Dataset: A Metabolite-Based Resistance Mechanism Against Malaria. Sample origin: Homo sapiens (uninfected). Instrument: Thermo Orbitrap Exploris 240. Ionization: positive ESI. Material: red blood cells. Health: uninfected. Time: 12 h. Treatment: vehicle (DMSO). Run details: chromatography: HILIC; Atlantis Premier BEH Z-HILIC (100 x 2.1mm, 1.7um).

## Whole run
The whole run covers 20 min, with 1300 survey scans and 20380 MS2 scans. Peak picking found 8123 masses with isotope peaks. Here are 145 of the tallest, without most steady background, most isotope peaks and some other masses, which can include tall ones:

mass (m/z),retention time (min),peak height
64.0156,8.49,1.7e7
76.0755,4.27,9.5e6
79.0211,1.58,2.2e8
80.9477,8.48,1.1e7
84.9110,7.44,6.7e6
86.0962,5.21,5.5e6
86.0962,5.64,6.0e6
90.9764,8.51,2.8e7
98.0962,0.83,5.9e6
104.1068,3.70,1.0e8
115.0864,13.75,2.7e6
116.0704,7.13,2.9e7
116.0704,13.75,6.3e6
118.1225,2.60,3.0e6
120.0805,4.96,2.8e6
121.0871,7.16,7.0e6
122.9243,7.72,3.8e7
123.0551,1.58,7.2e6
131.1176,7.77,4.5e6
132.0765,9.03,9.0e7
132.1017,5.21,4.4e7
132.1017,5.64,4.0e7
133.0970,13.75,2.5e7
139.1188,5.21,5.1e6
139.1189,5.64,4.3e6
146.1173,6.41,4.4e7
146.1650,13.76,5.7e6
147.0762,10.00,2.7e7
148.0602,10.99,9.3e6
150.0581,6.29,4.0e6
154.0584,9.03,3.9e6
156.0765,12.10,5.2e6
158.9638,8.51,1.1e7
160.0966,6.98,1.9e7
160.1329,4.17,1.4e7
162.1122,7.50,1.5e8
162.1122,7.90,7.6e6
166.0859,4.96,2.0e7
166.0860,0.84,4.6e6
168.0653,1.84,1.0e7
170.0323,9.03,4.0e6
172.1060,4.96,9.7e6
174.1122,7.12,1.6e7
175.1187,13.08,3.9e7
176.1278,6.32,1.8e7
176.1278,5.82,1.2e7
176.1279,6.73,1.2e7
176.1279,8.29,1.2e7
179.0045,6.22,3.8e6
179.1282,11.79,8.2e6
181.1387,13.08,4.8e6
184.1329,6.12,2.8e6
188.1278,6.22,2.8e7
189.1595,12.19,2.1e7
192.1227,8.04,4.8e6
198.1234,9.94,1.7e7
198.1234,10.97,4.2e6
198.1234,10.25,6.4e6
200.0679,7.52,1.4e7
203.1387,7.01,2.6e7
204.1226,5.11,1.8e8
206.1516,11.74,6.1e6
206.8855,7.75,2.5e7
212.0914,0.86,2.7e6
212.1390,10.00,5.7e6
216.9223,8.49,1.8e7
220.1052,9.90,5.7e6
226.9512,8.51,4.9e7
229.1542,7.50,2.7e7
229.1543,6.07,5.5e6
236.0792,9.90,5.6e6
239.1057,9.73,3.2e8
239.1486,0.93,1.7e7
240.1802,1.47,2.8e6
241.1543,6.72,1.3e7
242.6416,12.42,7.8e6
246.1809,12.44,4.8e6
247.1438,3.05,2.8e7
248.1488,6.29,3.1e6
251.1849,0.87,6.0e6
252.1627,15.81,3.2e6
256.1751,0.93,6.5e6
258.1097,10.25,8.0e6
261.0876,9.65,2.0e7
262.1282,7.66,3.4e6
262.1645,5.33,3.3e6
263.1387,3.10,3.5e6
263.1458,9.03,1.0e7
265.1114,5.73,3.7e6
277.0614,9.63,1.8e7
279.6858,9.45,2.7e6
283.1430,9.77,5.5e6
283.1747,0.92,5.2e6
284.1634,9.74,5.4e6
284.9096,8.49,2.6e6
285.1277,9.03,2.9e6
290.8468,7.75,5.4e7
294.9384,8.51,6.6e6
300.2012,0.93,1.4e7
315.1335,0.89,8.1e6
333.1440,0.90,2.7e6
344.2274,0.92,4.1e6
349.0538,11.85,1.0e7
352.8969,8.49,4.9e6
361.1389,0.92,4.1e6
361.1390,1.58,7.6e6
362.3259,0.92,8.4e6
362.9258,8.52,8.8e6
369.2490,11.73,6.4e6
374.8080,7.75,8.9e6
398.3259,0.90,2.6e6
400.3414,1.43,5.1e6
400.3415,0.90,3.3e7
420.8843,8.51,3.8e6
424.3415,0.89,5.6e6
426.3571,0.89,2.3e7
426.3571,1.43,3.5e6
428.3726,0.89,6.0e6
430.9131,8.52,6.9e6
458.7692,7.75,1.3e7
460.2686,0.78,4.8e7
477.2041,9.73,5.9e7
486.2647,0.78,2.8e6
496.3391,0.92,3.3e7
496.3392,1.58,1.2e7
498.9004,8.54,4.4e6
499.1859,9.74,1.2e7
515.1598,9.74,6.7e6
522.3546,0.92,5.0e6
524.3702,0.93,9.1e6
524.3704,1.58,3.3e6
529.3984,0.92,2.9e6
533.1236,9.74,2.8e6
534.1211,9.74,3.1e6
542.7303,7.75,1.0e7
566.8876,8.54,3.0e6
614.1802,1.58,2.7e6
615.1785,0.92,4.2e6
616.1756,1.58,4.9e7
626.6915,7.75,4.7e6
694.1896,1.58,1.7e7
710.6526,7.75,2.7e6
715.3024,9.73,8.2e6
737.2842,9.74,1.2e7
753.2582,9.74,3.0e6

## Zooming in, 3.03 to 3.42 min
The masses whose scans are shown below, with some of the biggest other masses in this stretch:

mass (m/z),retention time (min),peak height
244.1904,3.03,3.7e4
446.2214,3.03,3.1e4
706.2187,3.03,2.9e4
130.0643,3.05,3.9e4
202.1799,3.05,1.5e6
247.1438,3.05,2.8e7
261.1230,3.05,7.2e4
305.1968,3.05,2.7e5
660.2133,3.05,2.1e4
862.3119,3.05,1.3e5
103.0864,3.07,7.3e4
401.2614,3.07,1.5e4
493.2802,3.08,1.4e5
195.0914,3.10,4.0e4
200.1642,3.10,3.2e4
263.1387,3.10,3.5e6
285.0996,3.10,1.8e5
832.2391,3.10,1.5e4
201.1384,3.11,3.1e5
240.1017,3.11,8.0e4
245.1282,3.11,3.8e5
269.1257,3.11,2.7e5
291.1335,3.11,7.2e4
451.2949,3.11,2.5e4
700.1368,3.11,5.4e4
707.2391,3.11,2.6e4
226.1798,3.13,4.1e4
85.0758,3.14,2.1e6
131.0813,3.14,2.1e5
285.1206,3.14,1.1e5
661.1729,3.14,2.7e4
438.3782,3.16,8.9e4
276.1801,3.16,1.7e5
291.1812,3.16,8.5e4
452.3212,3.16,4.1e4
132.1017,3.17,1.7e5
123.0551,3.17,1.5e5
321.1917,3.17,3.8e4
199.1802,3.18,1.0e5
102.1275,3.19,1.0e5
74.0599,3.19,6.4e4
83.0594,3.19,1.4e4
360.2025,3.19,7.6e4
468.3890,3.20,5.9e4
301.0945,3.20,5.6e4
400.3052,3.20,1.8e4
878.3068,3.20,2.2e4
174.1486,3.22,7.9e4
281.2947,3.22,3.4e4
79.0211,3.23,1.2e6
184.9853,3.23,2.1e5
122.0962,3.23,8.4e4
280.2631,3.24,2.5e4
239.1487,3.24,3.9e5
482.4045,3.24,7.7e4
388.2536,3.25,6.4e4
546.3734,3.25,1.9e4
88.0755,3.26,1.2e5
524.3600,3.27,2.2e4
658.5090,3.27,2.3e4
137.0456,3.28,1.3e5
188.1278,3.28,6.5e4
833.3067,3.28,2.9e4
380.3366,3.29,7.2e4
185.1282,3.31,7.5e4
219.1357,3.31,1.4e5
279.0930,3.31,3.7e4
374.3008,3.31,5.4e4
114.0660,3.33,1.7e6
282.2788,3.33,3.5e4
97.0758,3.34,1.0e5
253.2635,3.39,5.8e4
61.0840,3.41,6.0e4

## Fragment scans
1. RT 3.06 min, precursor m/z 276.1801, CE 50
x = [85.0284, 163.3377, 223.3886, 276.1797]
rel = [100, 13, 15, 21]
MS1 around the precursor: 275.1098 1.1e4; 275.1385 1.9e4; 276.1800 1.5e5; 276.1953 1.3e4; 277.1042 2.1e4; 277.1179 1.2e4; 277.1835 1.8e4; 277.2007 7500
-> Composition C13H26NO5+; not identified further. A better scan would help confirm this. (p = 0.98).
Peak assignments: 85.0284 C4H5O2+ loss of C9H21NO3 | 276.1797 C13H26NO5+ (precursor)

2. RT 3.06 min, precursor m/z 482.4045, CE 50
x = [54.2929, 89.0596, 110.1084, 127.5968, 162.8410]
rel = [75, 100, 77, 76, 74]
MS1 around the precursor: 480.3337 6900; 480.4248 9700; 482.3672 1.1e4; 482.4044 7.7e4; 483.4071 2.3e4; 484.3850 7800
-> Composition C25H56NO7+; not identified further. A better scan would help confirm this. Some main peaks are unassigned, so the spectrum may be mixed.

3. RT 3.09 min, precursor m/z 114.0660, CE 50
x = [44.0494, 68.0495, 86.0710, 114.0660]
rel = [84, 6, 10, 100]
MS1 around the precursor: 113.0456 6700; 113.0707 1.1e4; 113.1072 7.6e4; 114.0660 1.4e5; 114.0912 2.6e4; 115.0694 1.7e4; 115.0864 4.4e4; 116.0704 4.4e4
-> Likely Creatinine, CN1CC(=O)NC1=N (C4H7N3O, [M+H]+). (p = 0.84). Class: Carboxylic acids and derivatives.
Peak assignments: 44.0494 C2H6N+ loss of C2H2N2O | 86.0710 C3H8N3+ loss of CO | 114.0660 C4H8N3O+ (precursor)
Possible structures for C4H7N3O [M+H]+ (probability): Creatinine, CN1CC(=O)NC1=N: 84% | other: 16%

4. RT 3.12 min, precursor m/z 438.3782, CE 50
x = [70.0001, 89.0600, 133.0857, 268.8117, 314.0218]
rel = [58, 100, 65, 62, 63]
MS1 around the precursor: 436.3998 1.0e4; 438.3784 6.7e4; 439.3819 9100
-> Best ion formula, uncertain: C23H52NO6+. Some main peaks are unassigned, so the spectrum may be mixed.

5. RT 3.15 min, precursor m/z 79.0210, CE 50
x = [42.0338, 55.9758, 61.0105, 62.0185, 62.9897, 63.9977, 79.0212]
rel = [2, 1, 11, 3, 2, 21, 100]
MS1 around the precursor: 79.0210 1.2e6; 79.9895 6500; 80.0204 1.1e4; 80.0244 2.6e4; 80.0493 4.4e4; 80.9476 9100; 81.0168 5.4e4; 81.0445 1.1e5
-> Likely Dimethyl sulfoxide, C[S+](C)[O-] (C2H6OS, [M+H]+). (p = 0.89).
Peak assignments: 61.0105 C2H5S+ loss of H2O | 62.9897 CH3OS+ loss of CH4 | 79.0212 C2H7OS+ (precursor)
Possible structures for C2H6OS [M+H]+ (probability): Dimethyl sulfoxide, C[S+](C)[O-]: 89% | other: 11%

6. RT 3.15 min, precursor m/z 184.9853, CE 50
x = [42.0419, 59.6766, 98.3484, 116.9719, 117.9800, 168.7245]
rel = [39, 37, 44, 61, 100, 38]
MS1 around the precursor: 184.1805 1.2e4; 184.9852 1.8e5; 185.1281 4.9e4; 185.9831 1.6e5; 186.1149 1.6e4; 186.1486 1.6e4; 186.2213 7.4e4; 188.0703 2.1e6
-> Reads as inorganic or metal-containing ion. A better scan would help confirm this. (p = 0.78)

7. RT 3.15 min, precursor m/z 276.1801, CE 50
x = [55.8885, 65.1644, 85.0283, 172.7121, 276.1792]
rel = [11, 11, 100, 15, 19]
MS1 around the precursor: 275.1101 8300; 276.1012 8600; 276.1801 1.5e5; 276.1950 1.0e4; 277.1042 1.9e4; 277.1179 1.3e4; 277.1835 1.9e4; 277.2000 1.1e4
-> Composition C13H26NO5+; not identified further. (p = 0.97). Class: Fatty Acyls. A better scan would help confirm this.
Peak assignments: 85.0283 C4H5O2+ loss of C9H21NO3 | 276.1792 C13H26NO5+ (precursor)

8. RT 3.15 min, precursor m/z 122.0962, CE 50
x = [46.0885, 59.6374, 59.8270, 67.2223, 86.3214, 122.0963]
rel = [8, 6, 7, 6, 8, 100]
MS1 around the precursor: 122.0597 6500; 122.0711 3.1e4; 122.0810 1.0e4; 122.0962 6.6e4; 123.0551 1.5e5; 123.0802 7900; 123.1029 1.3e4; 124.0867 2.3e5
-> Composition C8H12N+; not identified further. A better scan would help confirm this.

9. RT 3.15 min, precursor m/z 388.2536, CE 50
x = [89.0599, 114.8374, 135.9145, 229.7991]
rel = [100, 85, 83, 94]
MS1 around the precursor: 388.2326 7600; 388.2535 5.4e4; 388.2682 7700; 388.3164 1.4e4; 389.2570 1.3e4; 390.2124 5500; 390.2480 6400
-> Likely Octaethylene glycol, OCCOCCOCCOCCOCCOCCOCCOCCO (C16H34O9, [M+NH4]+). Some main peaks are unassigned, so the spectrum may be mixed.

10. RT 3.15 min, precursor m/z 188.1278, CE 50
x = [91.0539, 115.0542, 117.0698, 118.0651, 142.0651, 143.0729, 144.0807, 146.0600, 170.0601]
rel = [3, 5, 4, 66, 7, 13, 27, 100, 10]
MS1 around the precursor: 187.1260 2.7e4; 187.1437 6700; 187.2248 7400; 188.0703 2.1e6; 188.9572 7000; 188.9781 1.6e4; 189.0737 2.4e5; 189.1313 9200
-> Best ion formula, uncertain: C9H18NO3+. This ion alone may not settle the call. Some main peaks are unassigned, so the spectrum may be mixed. The spectrum may be mixed.

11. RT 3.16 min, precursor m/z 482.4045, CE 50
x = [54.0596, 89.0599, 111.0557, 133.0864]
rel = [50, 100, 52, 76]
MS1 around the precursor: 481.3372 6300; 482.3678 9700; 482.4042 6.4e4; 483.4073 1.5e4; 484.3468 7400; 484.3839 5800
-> Ion C25H56NO7+, likely [M+NH4]+ of C25H52O7; structure open. (p = 0.91). Class: Organooxygen compounds. A better scan would help confirm this.
Possible structures for C25H52O7 [M+NH4]+ (probability): CCCCCCCCCCCCCOCCOCCOCCOCCOCCOCCO: 46% | CC(C)CCCCCCCCCCOCCOCCOCCOCCOCCOCCO: 3% | other: 51%

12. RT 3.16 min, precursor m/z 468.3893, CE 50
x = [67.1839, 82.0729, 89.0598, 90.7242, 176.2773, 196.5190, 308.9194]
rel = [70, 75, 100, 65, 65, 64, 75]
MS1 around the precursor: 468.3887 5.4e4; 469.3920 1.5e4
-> Best ion formula, uncertain: C24H54NO7+. A better scan would help confirm this. Some main peaks are unassigned, so the spectrum may be mixed.

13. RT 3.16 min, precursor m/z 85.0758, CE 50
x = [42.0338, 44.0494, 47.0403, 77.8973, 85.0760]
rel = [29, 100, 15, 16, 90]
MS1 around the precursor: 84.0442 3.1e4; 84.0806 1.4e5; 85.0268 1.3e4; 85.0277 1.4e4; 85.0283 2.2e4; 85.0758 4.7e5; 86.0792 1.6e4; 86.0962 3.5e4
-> Best ion formula, uncertain: C4H9N2+. (p = 0.85).
Peak assignments: 42.0338 C2H4N+ loss of C2H5N | 44.0494 C2H6N+ loss of C2H3N | 85.0760 C4H9N2+ (precursor)

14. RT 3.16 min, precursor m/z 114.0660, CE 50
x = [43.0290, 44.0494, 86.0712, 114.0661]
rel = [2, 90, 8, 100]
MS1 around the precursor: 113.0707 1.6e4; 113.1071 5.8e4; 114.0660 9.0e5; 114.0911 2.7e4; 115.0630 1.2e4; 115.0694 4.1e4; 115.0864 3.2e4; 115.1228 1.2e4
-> [M+H]+ of C4H7N3O; probably Creatinine, CN1CC(=O)NC1=N or a near isomer. (p = 0.71).
Peak assignments: 44.0494 C2H6N+ loss of C2H2N2O | 86.0712 C3H8N3+ loss of CO | 114.0661 C4H8N3O+ (precursor)
Possible structures for C4H7N3O [M+H]+ (probability): Creatinine, CN1CC(=O)NC1=N: 49% | other: 51%

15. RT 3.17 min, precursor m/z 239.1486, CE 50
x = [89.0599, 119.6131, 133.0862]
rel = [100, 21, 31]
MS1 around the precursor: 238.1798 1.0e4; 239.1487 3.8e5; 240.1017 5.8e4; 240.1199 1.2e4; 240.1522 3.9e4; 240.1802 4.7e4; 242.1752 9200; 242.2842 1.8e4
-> Ion C10H23O6+, likely [M+H]+ of C10H22O6; structure open. A better scan would help confirm this. (p = 0.74).
Peak assignments: 89.0599 C4H9O2+ loss of C6H14O4 | 133.0862 C6H13O3+ loss of C4H10O3
Possible structures for C10H22O6 [M+H]+ (probability): pentaethylene glycol, OCCOCCOCCOCCOCCO: 41% | other: 59%

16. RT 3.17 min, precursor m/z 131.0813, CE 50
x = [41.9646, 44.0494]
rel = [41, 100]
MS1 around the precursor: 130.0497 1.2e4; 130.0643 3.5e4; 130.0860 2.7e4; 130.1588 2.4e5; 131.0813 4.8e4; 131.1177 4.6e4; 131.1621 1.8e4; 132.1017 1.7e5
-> Best ion formula, uncertain: C5H11N2O2+. A better scan would help confirm this. (p = 0.89) The spectrum may be mixed.
Peak assignments: 44.0494 C2H6N+ loss of C3H5NO2

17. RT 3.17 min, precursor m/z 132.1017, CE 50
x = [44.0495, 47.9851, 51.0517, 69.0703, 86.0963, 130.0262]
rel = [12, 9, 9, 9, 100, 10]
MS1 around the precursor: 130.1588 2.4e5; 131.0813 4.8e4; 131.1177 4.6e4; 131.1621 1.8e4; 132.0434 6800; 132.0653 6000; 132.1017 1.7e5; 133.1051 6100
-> [M+H]+ of C6H13NO2; probably Leucine, CC(C)CC(N)C(=O)O or a near isomer. (p = 0.80). Class: Carboxylic acids and derivatives.
Peak assignments: 44.0495 C2H6N+ loss of C4H8O2 | 69.0703 C5H9+ loss of CH5NO2 | 86.0963 C5H12N+ loss of CH2O2

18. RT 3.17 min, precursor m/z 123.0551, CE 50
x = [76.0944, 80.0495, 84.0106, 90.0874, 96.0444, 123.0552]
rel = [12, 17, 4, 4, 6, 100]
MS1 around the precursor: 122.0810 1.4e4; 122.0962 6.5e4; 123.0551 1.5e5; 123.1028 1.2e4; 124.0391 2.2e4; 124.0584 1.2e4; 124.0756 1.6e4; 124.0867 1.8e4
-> [M+H]+ of C6H6N2O; a weak lead is Isonicotinamide, NC(=O)c1ccncc1 or something close to it. (p = 0.53).
Peak assignments: 80.0495 C5H6N+ loss of HNCO | 96.0444 C5H6NO+ loss of HCN | 123.0552 C6H7N2O+ (precursor)

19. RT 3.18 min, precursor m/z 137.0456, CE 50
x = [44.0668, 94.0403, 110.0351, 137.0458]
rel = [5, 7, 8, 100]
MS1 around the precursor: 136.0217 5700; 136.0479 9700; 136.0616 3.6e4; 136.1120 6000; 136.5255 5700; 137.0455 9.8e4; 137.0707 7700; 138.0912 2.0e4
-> Ion C5H5N4O+, likely [M+H]+ of C5H4N4O; structure open. (p = 0.87).
Peak assignments: 94.0403 C4H4N3+ loss of HNCO | 110.0351 C4H4N3O+ loss of HCN | 137.0458 C5H5N4O+ (precursor)
Possible structures for C5H4N4O [M+H]+ (probability): Allopurinol, Oc1ncnc2n[nH]cc12: 37% | 3a,6-dihydropyrazolo[4,3-d]pyrimidin-7-one, O=C1NC=NC2C=NN=C12: 7% | Hypoxanthine, Oc1ncnc2nc[nH]c12: 5% | other: 51%

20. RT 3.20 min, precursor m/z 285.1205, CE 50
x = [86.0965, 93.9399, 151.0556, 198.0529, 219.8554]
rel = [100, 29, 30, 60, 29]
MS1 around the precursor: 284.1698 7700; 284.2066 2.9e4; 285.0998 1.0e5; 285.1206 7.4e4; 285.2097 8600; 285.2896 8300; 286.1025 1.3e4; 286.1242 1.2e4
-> Composition C14H18N2NaO3+; not identified further. This ion alone may not settle the call. (p = 0.98).
Peak assignments: 86.0965 C5H12N+ loss of C9H6NNaO3 | 198.0529 C10H9NNaO2+ loss of C4H9NO

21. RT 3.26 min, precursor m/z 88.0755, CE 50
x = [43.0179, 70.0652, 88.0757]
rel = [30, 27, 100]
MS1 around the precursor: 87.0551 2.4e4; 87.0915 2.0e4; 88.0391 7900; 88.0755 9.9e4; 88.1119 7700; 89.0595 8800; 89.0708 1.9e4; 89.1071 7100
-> Ion C4H10NO+, likely [M+H]+ of C4H9NO; structure open. (p = 0.88).
Peak assignments: 43.0179 C2H3O+ loss of C2H7N | 70.0652 C4H8N+ loss of H2O | 88.0757 C4H10NO+ (precursor)
Possible structures for C4H9NO [M+H]+ (probability): Dimethylacetamide, CC(=O)N(C)C: 24% | 3-aminobutan-2-one, CC(=O)C(C)N: 7% | pyrrolidin-3-ol, OC1CCNC1: 4% | 2-(1-Aziridinyl)ethanol, OCCN1CC1: 3% | other: 62%

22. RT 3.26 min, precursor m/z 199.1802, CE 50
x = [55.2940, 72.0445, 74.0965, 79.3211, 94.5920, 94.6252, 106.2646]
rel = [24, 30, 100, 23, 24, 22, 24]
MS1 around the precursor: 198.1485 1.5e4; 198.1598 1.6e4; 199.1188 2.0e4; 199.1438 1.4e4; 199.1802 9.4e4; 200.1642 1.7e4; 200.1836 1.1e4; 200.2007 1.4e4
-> Ion C11H23N2O+, likely [M+H]+ of C11H22N2O; structure open. (p = 0.89). Class: Organic carbonic acids and derivatives. A better scan would help confirm this.
Peak assignments: 72.0445 C3H6NO+ loss of C8H17N | 74.0965 C4H12N+ loss of C7H11NO
Possible structures for C11H22N2O [M+H]+ (probability): 3-cyclohexyl-1,1-diethylurea, CCN(CC)C(=O)NC1CCCCC1: 18% | other: 82%

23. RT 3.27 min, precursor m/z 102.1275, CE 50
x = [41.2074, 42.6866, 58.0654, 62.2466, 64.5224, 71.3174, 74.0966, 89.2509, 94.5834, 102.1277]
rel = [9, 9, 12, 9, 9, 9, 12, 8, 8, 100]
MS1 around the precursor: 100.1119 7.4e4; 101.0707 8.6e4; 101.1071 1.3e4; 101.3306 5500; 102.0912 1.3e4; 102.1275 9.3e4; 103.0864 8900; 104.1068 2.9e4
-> Ion C6H16N+, likely [M+H]+ of C6H15N; structure open.

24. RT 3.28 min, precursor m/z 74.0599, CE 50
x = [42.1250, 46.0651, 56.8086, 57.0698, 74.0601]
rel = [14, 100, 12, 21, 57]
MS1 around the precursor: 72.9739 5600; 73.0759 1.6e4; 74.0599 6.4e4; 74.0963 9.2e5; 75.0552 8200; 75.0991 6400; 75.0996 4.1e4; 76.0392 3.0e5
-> Ion C3H8NO+, likely [M+H]+ of C3H7NO; structure open. (p = 0.98) The spectrum may be mixed.
Peak assignments: 46.0651 C2H8N+ loss of CO | 74.0601 C3H8NO+ (precursor)
Possible structures for C3H7NO [M+H]+ (probability): Dimethylformamide, CN(C)C=O: 49% | N-Methylacetamide, CNC(C)=O: 11% | other: 40%

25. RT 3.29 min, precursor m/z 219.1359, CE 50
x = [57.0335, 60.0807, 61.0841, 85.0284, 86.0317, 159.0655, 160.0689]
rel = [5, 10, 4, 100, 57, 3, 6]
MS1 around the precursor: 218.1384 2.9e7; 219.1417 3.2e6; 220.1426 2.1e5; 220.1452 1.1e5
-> No formula scored well. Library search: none. The spectrum may be mixed.

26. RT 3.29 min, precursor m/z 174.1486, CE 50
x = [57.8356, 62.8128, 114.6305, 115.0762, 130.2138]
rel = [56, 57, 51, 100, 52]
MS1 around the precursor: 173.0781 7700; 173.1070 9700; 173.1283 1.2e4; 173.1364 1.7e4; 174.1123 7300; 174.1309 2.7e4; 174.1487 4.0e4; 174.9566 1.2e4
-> Composition C9H20NO2+; not identified further. A better scan would help confirm this. Some main peaks are unassigned, so the spectrum may be mixed. The spectrum may be mixed.

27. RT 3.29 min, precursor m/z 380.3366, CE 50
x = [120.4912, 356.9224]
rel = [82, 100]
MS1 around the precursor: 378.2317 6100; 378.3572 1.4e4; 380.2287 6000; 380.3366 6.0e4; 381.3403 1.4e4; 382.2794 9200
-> Best ion formula, uncertain: C20H46NO5+. A better scan would help confirm this. Some main peaks are unassigned, so the spectrum may be mixed.

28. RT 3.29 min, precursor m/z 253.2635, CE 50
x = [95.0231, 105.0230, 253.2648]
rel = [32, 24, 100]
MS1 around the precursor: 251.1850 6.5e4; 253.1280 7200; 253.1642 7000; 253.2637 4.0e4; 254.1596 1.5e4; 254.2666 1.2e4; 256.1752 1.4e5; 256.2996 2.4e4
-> Best ion formula, uncertain: C16H33N2+. A better scan would help confirm this.

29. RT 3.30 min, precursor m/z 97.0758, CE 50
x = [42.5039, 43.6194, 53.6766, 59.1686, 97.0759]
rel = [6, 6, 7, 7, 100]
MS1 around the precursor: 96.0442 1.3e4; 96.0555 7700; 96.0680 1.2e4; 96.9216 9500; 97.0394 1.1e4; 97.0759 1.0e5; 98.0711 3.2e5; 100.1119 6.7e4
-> Composition C5H9N2+; not identified further. A better scan would help confirm this.

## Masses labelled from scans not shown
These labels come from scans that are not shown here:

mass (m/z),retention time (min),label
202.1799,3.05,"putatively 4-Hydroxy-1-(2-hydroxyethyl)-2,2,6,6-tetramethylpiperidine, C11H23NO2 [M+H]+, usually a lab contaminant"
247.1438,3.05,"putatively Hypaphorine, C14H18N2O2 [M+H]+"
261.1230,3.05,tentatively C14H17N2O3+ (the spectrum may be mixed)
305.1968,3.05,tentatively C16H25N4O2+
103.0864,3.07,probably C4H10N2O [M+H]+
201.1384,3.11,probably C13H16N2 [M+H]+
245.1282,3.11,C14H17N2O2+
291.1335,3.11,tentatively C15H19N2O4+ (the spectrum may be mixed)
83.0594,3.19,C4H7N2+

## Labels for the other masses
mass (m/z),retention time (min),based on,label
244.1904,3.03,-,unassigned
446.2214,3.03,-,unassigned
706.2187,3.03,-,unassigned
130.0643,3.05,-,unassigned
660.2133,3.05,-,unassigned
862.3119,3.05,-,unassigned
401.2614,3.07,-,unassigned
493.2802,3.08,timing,probably [2M+H]+ of the molecule that gives 247.1438 (putatively Hypaphorine)
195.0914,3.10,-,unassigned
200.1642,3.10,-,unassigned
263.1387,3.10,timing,probably [M+H]+ of the molecule that gives 285.1206 (C14H18N2O3)
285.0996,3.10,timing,probably [M+K]+ of the molecule that gives 247.1438 (putatively Hypaphorine)
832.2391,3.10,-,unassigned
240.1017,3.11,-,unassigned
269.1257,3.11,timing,probably [M+Na]+ of the molecule that gives 247.1438 (putatively Hypaphorine)
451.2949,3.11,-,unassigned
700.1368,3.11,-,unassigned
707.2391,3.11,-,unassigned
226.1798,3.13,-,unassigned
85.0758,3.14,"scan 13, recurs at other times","tentatively C4H9N2+ (perhaps background, or a peak's tail)"
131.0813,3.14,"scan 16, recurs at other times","tentatively C5H11N2O2+ (the spectrum may be mixed) (perhaps background, or a peak's tail)"
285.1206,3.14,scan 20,"probably C14H18N2NaO3+, which with 263.1387 and 301.0945 fits [M+Na]+ of C14H18N2O3"
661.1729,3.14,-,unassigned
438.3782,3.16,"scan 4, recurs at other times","tentatively C23H52NO6+ (the spectrum may be mixed) (perhaps background, or a peak's tail)"
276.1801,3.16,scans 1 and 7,probably C13H26NO5+
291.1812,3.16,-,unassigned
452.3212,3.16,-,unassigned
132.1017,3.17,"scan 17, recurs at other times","likely Leucine or an isomer, C6H13NO2 [M+H]+ (perhaps background, or a peak's tail)"
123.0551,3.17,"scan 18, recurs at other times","tentatively Isonicotinamide or an isomer, C6H6N2O [M+H]+ (perhaps background, or a peak's tail)"
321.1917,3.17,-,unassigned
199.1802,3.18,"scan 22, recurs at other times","probably C11H22N2O [M+H]+ (perhaps background, or a peak's tail)"
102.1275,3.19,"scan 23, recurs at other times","probably C6H15N [M+H]+ (perhaps background, or a peak's tail)"
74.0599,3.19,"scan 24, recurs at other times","probably C3H7NO [M+H]+ (the spectrum may be mixed) (perhaps background, or a peak's tail)"
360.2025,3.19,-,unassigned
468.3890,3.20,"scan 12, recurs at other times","tentatively C24H54NO7+ (the spectrum may be mixed) (perhaps background, or a peak's tail)"
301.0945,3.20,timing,probably [M+K]+ of the molecule that gives 285.1206 (C14H18N2O3)
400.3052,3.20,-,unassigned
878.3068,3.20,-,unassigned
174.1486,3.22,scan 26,probably C9H20NO2+ (the spectrum may be mixed)
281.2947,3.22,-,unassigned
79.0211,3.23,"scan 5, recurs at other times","likely Dimethyl sulfoxide, C2H6OS [M+H]+, usually a lab contaminant (perhaps background, or a peak's tail)"
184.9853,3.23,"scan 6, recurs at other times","probably an inorganic or metal-containing ion (perhaps background, or a peak's tail)"
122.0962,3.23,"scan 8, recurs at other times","probably C8H12N+ (perhaps background, or a peak's tail)"
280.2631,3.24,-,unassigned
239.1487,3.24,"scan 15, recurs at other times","probably C10H22O6 [M+H]+ (perhaps background, or a peak's tail)"
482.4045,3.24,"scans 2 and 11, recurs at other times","probably C25H52O7 [M+NH4]+ (perhaps background, or a peak's tail)"
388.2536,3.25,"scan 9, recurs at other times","likely Octaethylene glycol, C16H34O9 [M+NH4]+ (the spectrum may be mixed), usually a lab contaminant (perhaps background, or a peak's tail)"
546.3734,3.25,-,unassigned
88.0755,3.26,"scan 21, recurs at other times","probably C4H9NO [M+H]+ (perhaps background, or a peak's tail)"
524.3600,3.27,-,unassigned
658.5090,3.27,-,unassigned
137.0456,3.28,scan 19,probably C5H4N4O [M+H]+
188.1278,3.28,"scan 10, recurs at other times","tentatively C9H18NO3+ (the spectrum may be mixed) (perhaps background, or a peak's tail)"
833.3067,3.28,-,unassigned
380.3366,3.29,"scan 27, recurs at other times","tentatively C20H46NO5+ (the spectrum may be mixed) (perhaps background, or a peak's tail)"
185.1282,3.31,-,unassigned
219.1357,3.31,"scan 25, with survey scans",probably an isotope peak of 218.1384
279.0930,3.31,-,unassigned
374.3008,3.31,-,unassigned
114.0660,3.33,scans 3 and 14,"likely Creatinine, C4H7N3O [M+H]+"
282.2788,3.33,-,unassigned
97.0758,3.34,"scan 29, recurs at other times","probably C5H9N2+ (perhaps background, or a peak's tail)"
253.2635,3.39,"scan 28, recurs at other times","tentatively C16H33N2+ (perhaps background, or a peak's tail)"
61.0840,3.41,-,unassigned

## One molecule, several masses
- At 3.05 min, 4 masses probably come from one molecule, putatively Hypaphorine (C14H18N2O2): 247.1438 [M+H]+, 269.1257 [M+Na]+, 285.0996 [M+K]+ and 493.2802 [2M+H]+.
- At 3.14 min, 3 masses probably come from one molecule, C14H18N2O3: 285.1206 [M+Na]+, 263.1387 [M+H]+ and 301.0945 [M+K]+.